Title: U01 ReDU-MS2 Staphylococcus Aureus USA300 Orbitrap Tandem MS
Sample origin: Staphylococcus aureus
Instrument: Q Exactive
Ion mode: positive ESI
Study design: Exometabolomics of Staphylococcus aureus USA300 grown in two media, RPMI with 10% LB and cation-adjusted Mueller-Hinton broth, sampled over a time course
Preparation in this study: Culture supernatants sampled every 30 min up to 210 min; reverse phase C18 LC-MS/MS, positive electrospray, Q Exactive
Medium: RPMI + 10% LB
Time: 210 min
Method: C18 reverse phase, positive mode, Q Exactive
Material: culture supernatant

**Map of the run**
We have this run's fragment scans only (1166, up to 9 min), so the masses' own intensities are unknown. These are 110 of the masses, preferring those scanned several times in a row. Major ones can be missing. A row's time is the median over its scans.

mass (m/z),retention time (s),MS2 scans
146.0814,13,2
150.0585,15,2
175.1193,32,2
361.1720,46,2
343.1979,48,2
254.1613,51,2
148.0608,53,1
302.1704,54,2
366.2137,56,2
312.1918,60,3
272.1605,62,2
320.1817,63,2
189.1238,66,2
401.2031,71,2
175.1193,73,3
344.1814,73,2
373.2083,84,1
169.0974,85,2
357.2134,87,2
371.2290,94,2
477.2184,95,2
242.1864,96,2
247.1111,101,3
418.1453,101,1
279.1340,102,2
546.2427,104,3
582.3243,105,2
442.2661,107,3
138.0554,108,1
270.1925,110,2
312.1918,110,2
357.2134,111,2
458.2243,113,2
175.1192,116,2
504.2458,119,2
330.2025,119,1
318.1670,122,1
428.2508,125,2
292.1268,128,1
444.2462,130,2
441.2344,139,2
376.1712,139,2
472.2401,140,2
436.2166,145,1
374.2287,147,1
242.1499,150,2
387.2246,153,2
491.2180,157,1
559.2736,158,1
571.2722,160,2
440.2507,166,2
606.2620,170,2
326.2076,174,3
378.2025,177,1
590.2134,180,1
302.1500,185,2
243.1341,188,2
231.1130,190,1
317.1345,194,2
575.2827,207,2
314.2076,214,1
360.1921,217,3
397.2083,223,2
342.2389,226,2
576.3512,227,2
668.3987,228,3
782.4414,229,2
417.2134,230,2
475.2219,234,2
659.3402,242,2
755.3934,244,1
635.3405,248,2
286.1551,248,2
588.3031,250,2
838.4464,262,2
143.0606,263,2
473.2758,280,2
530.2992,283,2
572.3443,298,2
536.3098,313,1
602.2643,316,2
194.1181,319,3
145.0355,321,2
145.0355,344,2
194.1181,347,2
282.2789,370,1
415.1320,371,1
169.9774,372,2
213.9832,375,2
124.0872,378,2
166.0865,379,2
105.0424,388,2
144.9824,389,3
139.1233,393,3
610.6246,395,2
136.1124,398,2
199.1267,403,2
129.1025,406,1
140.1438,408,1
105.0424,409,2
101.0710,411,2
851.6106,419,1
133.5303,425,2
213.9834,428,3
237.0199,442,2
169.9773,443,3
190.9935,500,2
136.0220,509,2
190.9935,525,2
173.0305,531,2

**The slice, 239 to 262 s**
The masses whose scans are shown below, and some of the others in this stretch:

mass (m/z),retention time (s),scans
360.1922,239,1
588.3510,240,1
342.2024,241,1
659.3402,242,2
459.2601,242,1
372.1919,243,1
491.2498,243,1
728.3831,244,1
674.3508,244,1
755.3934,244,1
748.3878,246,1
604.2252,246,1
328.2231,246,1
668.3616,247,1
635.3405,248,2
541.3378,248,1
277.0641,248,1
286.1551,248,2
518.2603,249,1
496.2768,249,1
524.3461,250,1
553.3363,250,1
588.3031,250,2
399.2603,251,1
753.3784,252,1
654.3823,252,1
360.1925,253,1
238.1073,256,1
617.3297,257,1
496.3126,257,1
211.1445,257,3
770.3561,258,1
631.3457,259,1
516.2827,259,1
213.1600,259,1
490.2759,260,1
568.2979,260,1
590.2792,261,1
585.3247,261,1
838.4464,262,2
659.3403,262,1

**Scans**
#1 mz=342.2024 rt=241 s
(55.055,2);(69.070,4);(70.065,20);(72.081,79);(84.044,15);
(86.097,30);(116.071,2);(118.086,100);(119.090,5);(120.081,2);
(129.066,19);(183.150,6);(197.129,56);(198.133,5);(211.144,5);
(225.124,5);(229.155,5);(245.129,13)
Ion formula C16H28N3O5+; adduct and structure open.
Peak assignments:
  70.065: C4H8N+
  72.081: C4H10N+
  84.044: C4H6NO+
  86.097: C5H12N+
  118.086: C5H12NO2+
  129.066: C5H9N2O2+
  183.150: C10H19N2O+
  197.129: C10H17N2O2+
  211.144: C11H19N2O2+
  225.124: C11H17N2O3+
  229.155: C11H21N2O3+
  245.129: C14H17N2O2+
Chance of each structure:
  Glu-Ile-Val, CCC(C)C(NC(=O)C(N)CCC(=O)O)C(=O)NC(C(=O)O)C(C)C as [M+H-H2O]+, p=0.11
  CCC(C)C(NC(=O)C1CCC(=O)N1)C(=O)NC(C(=O)O)C(C)C as [M+H]+ (in silico), p=0.09
  none of these, p=0.80

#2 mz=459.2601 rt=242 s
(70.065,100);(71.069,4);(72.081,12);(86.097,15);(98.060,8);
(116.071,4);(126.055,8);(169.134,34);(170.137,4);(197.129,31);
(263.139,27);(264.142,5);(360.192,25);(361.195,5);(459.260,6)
C24H35N4O5+; most likely C24H34N4O5 as [M+H]+. No structure assigned.
Peak assignments:
  70.065: C4H8N+
  72.081: C4H10N+
  86.097: C5H12N+
  98.060: C5H8NO+
  116.071: C5H10NO2+
  126.055: C6H8NO2+
  169.134: C9H17N2O+
  197.129: C10H17N2O2+
  263.139: C14H19N2O3+
  360.192: C19H26N3O4+ (C5H9NO lost)
  459.260: C24H35N4O5+ (precursor)
Chance of each structure for C24H34N4O5 [M+H]+:
  CC(C)C(N)C(=O)N1CCCC1C(=O)N1CCCC1C(=O)NC(Cc1ccccc1)C(=O)O (in silico), p=0.22
  none of these, p=0.78

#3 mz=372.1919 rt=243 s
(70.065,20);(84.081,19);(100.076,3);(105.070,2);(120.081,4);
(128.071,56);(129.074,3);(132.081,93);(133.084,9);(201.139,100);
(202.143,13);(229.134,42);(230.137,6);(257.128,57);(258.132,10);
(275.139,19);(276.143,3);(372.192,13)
C20H26N3O4+; most likely C20H25N3O4 as [M+H]+. No structure assigned. Class: Carboxylic acids and derivatives.
Peak assignments:
  70.065: C4H8N+
  84.081: C5H10N+
  120.081: C8H10N+
  128.071: C6H10NO2+
  132.081: C9H10N+
  201.139: C13H17N2+
  229.134: C14H17N2O+
  257.128: C15H17N2O2+
  275.139: C15H19N2O3+ (C5H7NO lost)
  372.192: C20H26N3O4+ (precursor)

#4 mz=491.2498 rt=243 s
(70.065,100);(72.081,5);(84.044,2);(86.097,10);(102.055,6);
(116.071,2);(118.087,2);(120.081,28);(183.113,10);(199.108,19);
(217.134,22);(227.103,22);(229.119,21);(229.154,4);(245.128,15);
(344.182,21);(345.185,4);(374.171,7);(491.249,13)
C24H35N4O7+; most likely C24H34N4O7 as [M+H]+. No structure assigned. Class: Polypeptides.
Peak assignments:
  70.065: C4H8N+
  72.081: C4H10N+
  86.097: C5H12N+
  102.055: C4H8NO2+
  120.081: C8H10N+
  183.113: C9H15N2O2+
  199.108: C9H15N2O3+
  217.134: C13H17N2O+
  227.103: C10H15N2O4+
  229.119: C10H17N2O4+
  245.128: C14H17N2O2+
  344.182: C15H26N3O6+
  374.171: C19H24N3O5+
  491.249: C24H35N4O7+ (precursor)
Chance of each structure for C24H34N4O7 [M+H]+:
  CC(C)C(NC(=O)C(CCC(=O)O)NC(=O)C1CCCN1C(=O)C(N)Cc1ccccc1)C(=O)O (in silico), p=0.23
  none of these, p=0.77

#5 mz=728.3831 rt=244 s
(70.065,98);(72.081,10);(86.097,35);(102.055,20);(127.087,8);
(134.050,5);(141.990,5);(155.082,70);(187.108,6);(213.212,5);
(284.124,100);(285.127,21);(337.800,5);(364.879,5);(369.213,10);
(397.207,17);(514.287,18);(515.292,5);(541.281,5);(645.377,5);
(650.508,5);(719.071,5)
C32H54N7O12+; most likely C32H53N7O12 as [M+H]+. No structure assigned.
Peak assignments:
  70.065: C4H8N+
  72.081: C4H10N+
  86.097: C5H12N+
  102.055: C4H8NO2+
  127.087: C6H11N2O+
  155.082: C7H11N2O2+
  187.108: C8H15N2O3+
  284.124: C12H18N3O5+
  369.213: C16H33O9+
  397.207: C17H33O10+

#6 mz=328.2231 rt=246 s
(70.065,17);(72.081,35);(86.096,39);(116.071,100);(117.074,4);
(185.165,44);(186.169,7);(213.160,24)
Ion formula C16H30N3O4+; adduct and structure open. Class: Carboxylic acids and derivatives.
Peak assignments:
  70.065: C4H8N+
  72.081: C4H10N+
  86.096: C5H12N+
  116.071: C5H10NO2+
  185.165: C10H21N2O+
  213.160: C11H21N2O2+

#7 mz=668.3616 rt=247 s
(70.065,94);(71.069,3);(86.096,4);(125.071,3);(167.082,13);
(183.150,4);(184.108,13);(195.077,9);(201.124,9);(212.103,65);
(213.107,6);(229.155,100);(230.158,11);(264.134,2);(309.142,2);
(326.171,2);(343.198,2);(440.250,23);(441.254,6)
C30H50N7O10+; most likely C30H49N7O10 as [M+H]+. No structure assigned.
Peak assignments:
  70.065: C4H8N+
  167.082: C8H11N2O2+
  183.150: C10H19N2O+
  184.108: C8H14N3O2+
  195.077: C9H11N2O3+
  201.124: C9H17N2O3+
  212.103: C9H14N3O3+
  229.155: C11H21N2O3+

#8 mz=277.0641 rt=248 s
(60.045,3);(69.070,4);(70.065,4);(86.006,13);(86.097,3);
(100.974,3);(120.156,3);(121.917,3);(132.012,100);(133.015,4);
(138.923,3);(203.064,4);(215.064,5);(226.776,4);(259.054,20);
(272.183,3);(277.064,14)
C13H13N2O3S+; most likely C13H12N2O3S as [M+H]+. No structure assigned.
Peak assignments:
  69.070: C5H9+
  86.006: C3H4NS+
  132.012: C4H6NO2S+
  203.064: C11H11N2S+ (C2H2O3 lost)
  215.064: C12H11N2S+ (CH2O3 lost)
  259.054: C13H11N2O2S+ (H2O lost)
  277.064: C13H13N2O3S+ (precursor)

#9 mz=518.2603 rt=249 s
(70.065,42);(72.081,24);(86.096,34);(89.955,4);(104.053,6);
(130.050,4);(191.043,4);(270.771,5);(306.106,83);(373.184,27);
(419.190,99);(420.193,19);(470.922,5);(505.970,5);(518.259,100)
C23H37N5NaO7+; most likely C23H37N5O7 as [M+Na]+. No structure assigned.
Peak assignments:
  70.065: C4H8N+
  72.081: C4H10N+
  86.096: C5H12N+
  373.184: C16H27N3O7+•
  419.190: C18H28N4NaO6+ (C5H9NO lost)
  518.259: C23H37N5NaO7+ (precursor)
Chance of each structure for C23H37N5O7 [M+Na]+:
  CCC(C)C(NC(=O)C1CCCN1C(=O)CNC(=O)C1CCC(=O)N1)C(=O)NC(C(=O)O)C(C)C (in silico), p=0.15
  CC(C)CC(NC(=O)C1CCCN1C(=O)CNC(=O)C1CCC(=O)N1)C(=O)NC(C(=O)O)C(C)C (in silico), p=0.07
  none of these, p=0.78

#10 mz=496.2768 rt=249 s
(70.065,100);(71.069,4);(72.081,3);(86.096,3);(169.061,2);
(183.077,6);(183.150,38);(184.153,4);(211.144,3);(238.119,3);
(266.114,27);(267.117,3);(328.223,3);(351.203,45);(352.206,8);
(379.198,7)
Comes out with scan 9, and the two masses fit one molecule, C23H37N5O7, as [M+Na]+ there and [M+H]+ here. The ion is then C23H38N5O7+.
Peak assignments:
  70.065: C4H8N+
  183.077: C8H11N2O3+
  183.150: C10H19N2O+
  266.114: C12H16N3O4+
  351.203: C17H27N4O4+
  379.198: C18H27N4O5+
Chance of each structure for C23H37N5O7 [M+H]+:
  CCC(C)C(NC(=O)C1CCCN1C(=O)CNC(=O)C1CCC(=O)N1)C(=O)NC(C(=O)O)C(C)C (in silico), p=0.08
  CC(C)CC(NC(=O)C1CCCN1C(=O)CNC(=O)C1CCC(=O)N1)C(=O)NC(C(=O)O)C(C)C (in silico), p=0.06
  none of these, p=0.86

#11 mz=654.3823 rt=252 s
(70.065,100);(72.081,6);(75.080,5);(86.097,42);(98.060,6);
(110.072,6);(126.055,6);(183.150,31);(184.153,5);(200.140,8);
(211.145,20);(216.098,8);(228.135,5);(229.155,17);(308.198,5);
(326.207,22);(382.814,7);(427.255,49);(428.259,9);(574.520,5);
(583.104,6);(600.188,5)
C30H52N7O9+; most likely C30H51N7O9 as [M+H]+. No structure assigned. Class: Polypeptides.
Peak assignments:
  70.065: C4H8N+
  72.081: C4H10N+
  75.080: C4H11O+
  86.097: C5H12N+
  98.060: C5H8NO+
  110.072: C5H8N3+
  126.055: C6H8NO2+
  183.150: C10H19N2O+
  200.140: C9H18N3O2+
  211.145: C11H19N2O2+
  216.098: C8H14N3O4+
  228.135: C10H18N3O3+
  229.155: C11H21N2O3+
  308.198: C16H26N3O3+
  427.255: C20H35N4O6+
Chance of each structure for C30H51N7O9 [M+H]+:
  CCC(C)C(NC(=O)C(N)CC(N)=O)C(=O)N1CCCC1C(=O)N1CCCC1C(=O)NC(CC(C)C)C(=O)NC(C(=O)O)C(C)O, p=0.52
  CC(C)CC(NC(=O)C1CCCN1C(=O)C1CCCN1C(=O)C(CC(C)C)NC(=O)C(N)CC(N)=O)C(=O)NC(C(=O)O)C(C)O, p=0.06
  CCC(C)C(NC(=O)C1CCCN1C(=O)C1CCCN1C(=O)C(NC(=O)C(N)CC(N)=O)C(C)CC)C(=O)NC(C(=O)O)C(C)O (in silico), p=0.03
  none of these, p=0.39

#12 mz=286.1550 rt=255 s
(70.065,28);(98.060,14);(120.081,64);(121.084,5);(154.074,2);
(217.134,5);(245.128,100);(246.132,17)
Ion formula probably C16H20N3O2+.
Peak assignments:
  70.065: C4H8N+
  98.060: C5H8NO+
  120.081: C8H10N+
  217.134: C13H17N2O+ (C3H3NO lost)
  245.128: C14H17N2O2+ (C2H3N lost)

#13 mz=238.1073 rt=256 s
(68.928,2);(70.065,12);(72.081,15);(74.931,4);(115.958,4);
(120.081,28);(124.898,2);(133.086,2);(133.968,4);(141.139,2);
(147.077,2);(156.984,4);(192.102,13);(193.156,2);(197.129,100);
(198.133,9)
Ion formula probably C12H16NO4+. The call may need more than this one scan. Much of the strong signal is not assigned to this ion.

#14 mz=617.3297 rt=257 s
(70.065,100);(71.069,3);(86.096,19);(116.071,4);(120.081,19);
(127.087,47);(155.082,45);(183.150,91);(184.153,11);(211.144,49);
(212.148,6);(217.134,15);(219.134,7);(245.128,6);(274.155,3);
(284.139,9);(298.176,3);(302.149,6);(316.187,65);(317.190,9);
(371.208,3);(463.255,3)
Ion formula C30H45N6O8+; adduct and structure open.
Peak assignments:
  70.065: C4H8N+
  86.096: C5H12N+
  116.071: C5H10NO2+
  120.081: C8H10N+
  127.087: C6H11N2O+
  155.082: C7H11N2O2+
  183.150: C10H19N2O+
  211.144: C11H19N2O2+
  217.134: C13H17N2O+
  219.134: C9H19N2O4+
  245.128: C14H17N2O2+
  284.139: C16H18N3O2+
  316.187: C14H26N3O5+

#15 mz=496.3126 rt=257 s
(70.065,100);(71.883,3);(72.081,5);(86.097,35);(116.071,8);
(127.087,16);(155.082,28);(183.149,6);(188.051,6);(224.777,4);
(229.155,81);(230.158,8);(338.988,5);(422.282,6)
C24H42N5O6+; most likely C24H41N5O6 as [M+H]+. No structure assigned.
Peak assignments:
  70.065: C4H8N+
  72.081: C4H10N+
  86.097: C5H12N+
  116.071: C5H10NO2+
  127.087: C6H11N2O+
  155.082: C7H11N2O2+
  183.149: C10H19N2O+
  229.155: C11H21N2O3+

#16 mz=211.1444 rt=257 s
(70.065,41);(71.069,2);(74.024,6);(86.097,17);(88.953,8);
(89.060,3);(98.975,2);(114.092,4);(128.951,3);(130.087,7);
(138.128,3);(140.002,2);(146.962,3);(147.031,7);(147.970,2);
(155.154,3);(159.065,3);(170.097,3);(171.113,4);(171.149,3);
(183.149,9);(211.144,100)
Ion formula C11H19N2O2+; adduct and structure open. Class: Carboxylic acids and derivatives. Possibly formed in the source.
Peak assignments:
  70.065: C4H8N+
  74.024: C2H4NO2+
  86.097: C5H12N+
  114.092: C6H12NO+ (C5H7NO lost)
  130.087: C6H12NO2+ (C5H7N lost)
  138.128: C9H16N+ (C2H3NO2 lost)
  155.154: C9H19N2+ (C2O2 lost)
  171.113: C8H15N2O2+ (C3H4 lost)
  183.149: C10H19N2O+ (CO lost)
  211.144: C11H19N2O2+ (precursor)

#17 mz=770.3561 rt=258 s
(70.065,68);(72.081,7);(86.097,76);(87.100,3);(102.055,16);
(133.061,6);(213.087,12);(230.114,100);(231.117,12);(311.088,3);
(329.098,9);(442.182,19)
C33H52N7O14+; most likely C33H51N7O14 as [M+H]+. No structure assigned. Class: Carboxylic acids and derivatives.
Peak assignments:
  70.065: C4H8N+
  72.081: C4H10N+
  86.097: C5H12N+
  102.055: C4H8NO2+
  133.061: C4H9N2O3+
  213.087: C9H13N2O4+
  230.114: C9H16N3O4+
  329.098: C13H17N2O8+
  442.182: C19H28N3O9+

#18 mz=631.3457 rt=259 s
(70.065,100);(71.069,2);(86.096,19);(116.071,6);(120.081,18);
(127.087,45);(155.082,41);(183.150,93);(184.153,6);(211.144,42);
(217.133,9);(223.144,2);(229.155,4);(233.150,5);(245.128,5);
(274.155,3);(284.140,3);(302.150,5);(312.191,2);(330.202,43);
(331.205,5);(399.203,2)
Ion formula C31H47N6O8+; adduct and structure open. Class: Polypeptides.
Peak assignments:
  70.065: C4H8N+
  86.096: C5H12N+
  116.071: C5H10NO2+
  120.081: C8H10N+
  127.087: C6H11N2O+
  155.082: C7H11N2O2+
  183.150: C10H19N2O+
  211.144: C11H19N2O2+
  217.133: C13H17N2O+
  229.155: C11H21N2O3+
  233.150: C10H21N2O4+
  245.128: C14H17N2O2+
  302.150: C16H20N3O3+
  330.202: C15H28N3O5+

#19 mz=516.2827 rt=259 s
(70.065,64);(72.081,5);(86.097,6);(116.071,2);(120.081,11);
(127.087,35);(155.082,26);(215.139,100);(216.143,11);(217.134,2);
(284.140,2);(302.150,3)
C26H38N5O6+; most likely C26H37N5O6 as [M+H]+. No structure assigned. Class: Polypeptides.
Peak assignments:
  70.065: C4H8N+
  72.081: C4H10N+
  86.097: C5H12N+
  120.081: C8H10N+
  127.087: C6H11N2O+
  155.082: C7H11N2O2+
  215.139: C10H19N2O3+
Chance of each structure for C26H37N5O6 [M+H]+:
  CC(C)C(NC(=O)C1CCCN1C(=O)C(Cc1ccccc1)NC(=O)C1CCCN1C(=O)CN)C(=O)O (in silico), p=0.20
  none of these, p=0.80

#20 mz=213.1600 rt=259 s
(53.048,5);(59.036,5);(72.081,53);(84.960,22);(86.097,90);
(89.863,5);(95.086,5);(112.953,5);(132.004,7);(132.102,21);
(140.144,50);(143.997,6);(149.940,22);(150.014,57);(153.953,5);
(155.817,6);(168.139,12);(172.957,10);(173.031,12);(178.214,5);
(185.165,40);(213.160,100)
Ion formula C11H21N2O2+; adduct and structure open. Class: Carboxylic acids and derivatives.
Peak assignments:
  72.081: C4H10N+
  86.097: C5H12N+
  95.086: C7H11+
  132.102: C6H14NO2+ (C5H7N lost)
  140.144: C9H18N+ (C2H3NO2 lost)
  168.139: C10H18NO+ (CH3NO lost)
  185.165: C10H21N2O+ (CO lost)
  213.160: C11H21N2O2+ (precursor)

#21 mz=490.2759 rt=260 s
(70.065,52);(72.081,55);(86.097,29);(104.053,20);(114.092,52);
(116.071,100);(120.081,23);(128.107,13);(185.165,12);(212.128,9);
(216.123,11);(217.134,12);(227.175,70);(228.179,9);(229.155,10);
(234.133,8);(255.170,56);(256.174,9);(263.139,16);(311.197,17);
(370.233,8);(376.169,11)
C22H40N3O9+; most likely C22H39N3O9 as [M+H]+. No structure assigned. Class: Carboxylic acids and derivatives.
Peak assignments:
  70.065: C4H8N+
  72.081: C4H10N+
  86.097: C5H12N+
  114.092: C6H12NO+
  116.071: C5H10NO2+
  120.081: C8H10N+
  128.107: C7H14NO+
  185.165: C10H21N2O+
  212.128: C11H18NO3+
  216.123: C10H18NO4+
  217.134: C13H17N2O+
  227.175: C12H23N2O2+
  229.155: C11H21N2O3+
  234.133: C10H20NO5+
  255.170: C13H23N2O3+
  263.139: C14H19N2O3+
  311.197: C16H27N2O4+

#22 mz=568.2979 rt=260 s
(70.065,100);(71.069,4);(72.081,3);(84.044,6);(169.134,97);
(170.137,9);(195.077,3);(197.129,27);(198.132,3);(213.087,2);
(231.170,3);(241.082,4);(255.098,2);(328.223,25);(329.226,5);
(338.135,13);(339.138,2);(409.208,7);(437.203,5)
C26H42N5O9+; most likely C26H41N5O9 as [M+H]+. No structure assigned. Class: Polypeptides.
Peak assignments:
  70.065: C4H8N+
  84.044: C4H6NO+
  169.134: C9H17N2O+
  197.129: C10H17N2O2+
  241.082: C10H13N2O5+
  328.223: C16H30N3O4+
  338.135: C15H20N3O6+
  409.208: C19H29N4O6+
  437.203: C20H29N4O7+
Chance of each structure for C26H41N5O9 [M+H]+:
  CC(C)CC(NC(=O)C(NC(=O)C1CCCN1C(=O)C(CCC(=O)O)NC(=O)C1CCC(=O)N1)C(C)C)C(=O)O (in silico), p=0.12
  none of these, p=0.88

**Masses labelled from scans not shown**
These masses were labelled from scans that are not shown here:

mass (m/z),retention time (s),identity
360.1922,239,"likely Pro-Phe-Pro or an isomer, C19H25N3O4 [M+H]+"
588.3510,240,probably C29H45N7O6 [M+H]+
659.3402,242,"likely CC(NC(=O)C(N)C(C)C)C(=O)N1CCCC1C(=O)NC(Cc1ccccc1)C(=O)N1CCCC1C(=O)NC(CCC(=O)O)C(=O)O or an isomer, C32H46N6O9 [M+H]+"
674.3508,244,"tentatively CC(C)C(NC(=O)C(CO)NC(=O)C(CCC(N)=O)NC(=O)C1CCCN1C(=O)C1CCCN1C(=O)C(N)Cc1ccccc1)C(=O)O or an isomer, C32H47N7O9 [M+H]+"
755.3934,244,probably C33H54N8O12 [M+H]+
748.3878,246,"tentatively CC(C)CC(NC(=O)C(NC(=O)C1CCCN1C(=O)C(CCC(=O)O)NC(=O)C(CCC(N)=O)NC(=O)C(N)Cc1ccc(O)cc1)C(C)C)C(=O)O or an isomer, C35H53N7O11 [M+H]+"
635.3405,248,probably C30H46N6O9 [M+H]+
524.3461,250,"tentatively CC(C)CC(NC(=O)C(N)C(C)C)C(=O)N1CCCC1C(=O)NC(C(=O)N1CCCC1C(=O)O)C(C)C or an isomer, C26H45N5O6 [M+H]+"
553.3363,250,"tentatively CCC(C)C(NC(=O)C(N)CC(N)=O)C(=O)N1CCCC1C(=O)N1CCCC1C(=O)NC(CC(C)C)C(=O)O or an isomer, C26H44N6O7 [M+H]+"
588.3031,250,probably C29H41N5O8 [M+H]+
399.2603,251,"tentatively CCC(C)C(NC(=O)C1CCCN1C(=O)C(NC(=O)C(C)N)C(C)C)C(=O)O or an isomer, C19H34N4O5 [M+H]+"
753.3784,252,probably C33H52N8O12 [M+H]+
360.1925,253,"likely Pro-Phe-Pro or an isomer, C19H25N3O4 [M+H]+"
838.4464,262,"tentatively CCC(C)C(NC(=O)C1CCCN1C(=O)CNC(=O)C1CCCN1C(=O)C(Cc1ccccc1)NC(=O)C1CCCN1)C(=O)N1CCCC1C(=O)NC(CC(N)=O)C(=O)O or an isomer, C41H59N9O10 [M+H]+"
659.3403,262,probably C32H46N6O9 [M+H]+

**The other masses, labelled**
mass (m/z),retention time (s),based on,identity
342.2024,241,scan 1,C16H28N3O5+
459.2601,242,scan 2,probably C24H34N4O5 [M+H]+
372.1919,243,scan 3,probably C20H25N3O4 [M+H]+
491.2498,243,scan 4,probably C24H34N4O7 [M+H]+
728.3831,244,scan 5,probably C32H53N7O12 [M+H]+
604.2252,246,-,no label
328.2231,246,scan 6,C16H30N3O4+
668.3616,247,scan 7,probably C30H49N7O10 [M+H]+
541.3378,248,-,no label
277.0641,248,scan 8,probably C13H12N2O3S [M+H]+
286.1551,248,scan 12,tentatively C16H20N3O2+
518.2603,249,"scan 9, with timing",probably [M+Na]+ of the molecule that gives 496.2768 (C23H37N5O7)
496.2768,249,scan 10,probably C23H37N5O7 [M+H]+
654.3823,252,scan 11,probably C30H51N7O9 [M+H]+
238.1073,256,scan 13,tentatively C12H16NO4+ (the spectrum may be mixed)
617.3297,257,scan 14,C30H45N6O8+
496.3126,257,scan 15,probably C24H41N5O6 [M+H]+
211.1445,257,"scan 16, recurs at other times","C11H19N2O2+ (perhaps background, or a peak's tail)"
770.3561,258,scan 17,probably C33H51N7O14 [M+H]+
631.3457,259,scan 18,C31H47N6O8+
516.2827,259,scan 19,probably C26H37N5O6 [M+H]+
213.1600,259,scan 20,C11H21N2O2+
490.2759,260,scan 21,probably C22H39N3O9 [M+H]+
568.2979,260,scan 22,probably C26H41N5O9 [M+H]+
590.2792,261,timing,probably [M+Na]+ of the molecule that gives 568.2979 (C26H41N5O9)
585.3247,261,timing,probably [M+NH4]+ of the molecule that gives 568.2979 (C26H41N5O9)

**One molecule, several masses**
- At 249 s, 2 masses probably come from one molecule, C23H37N5O7: 496.2768 [M+H]+ and 518.2603 [M+Na]+.
- At 260 s, 3 masses probably come from one molecule, C26H41N5O9: 568.2979 [M+H]+, 590.2792 [M+Na]+ and 585.3247 [M+NH4]+.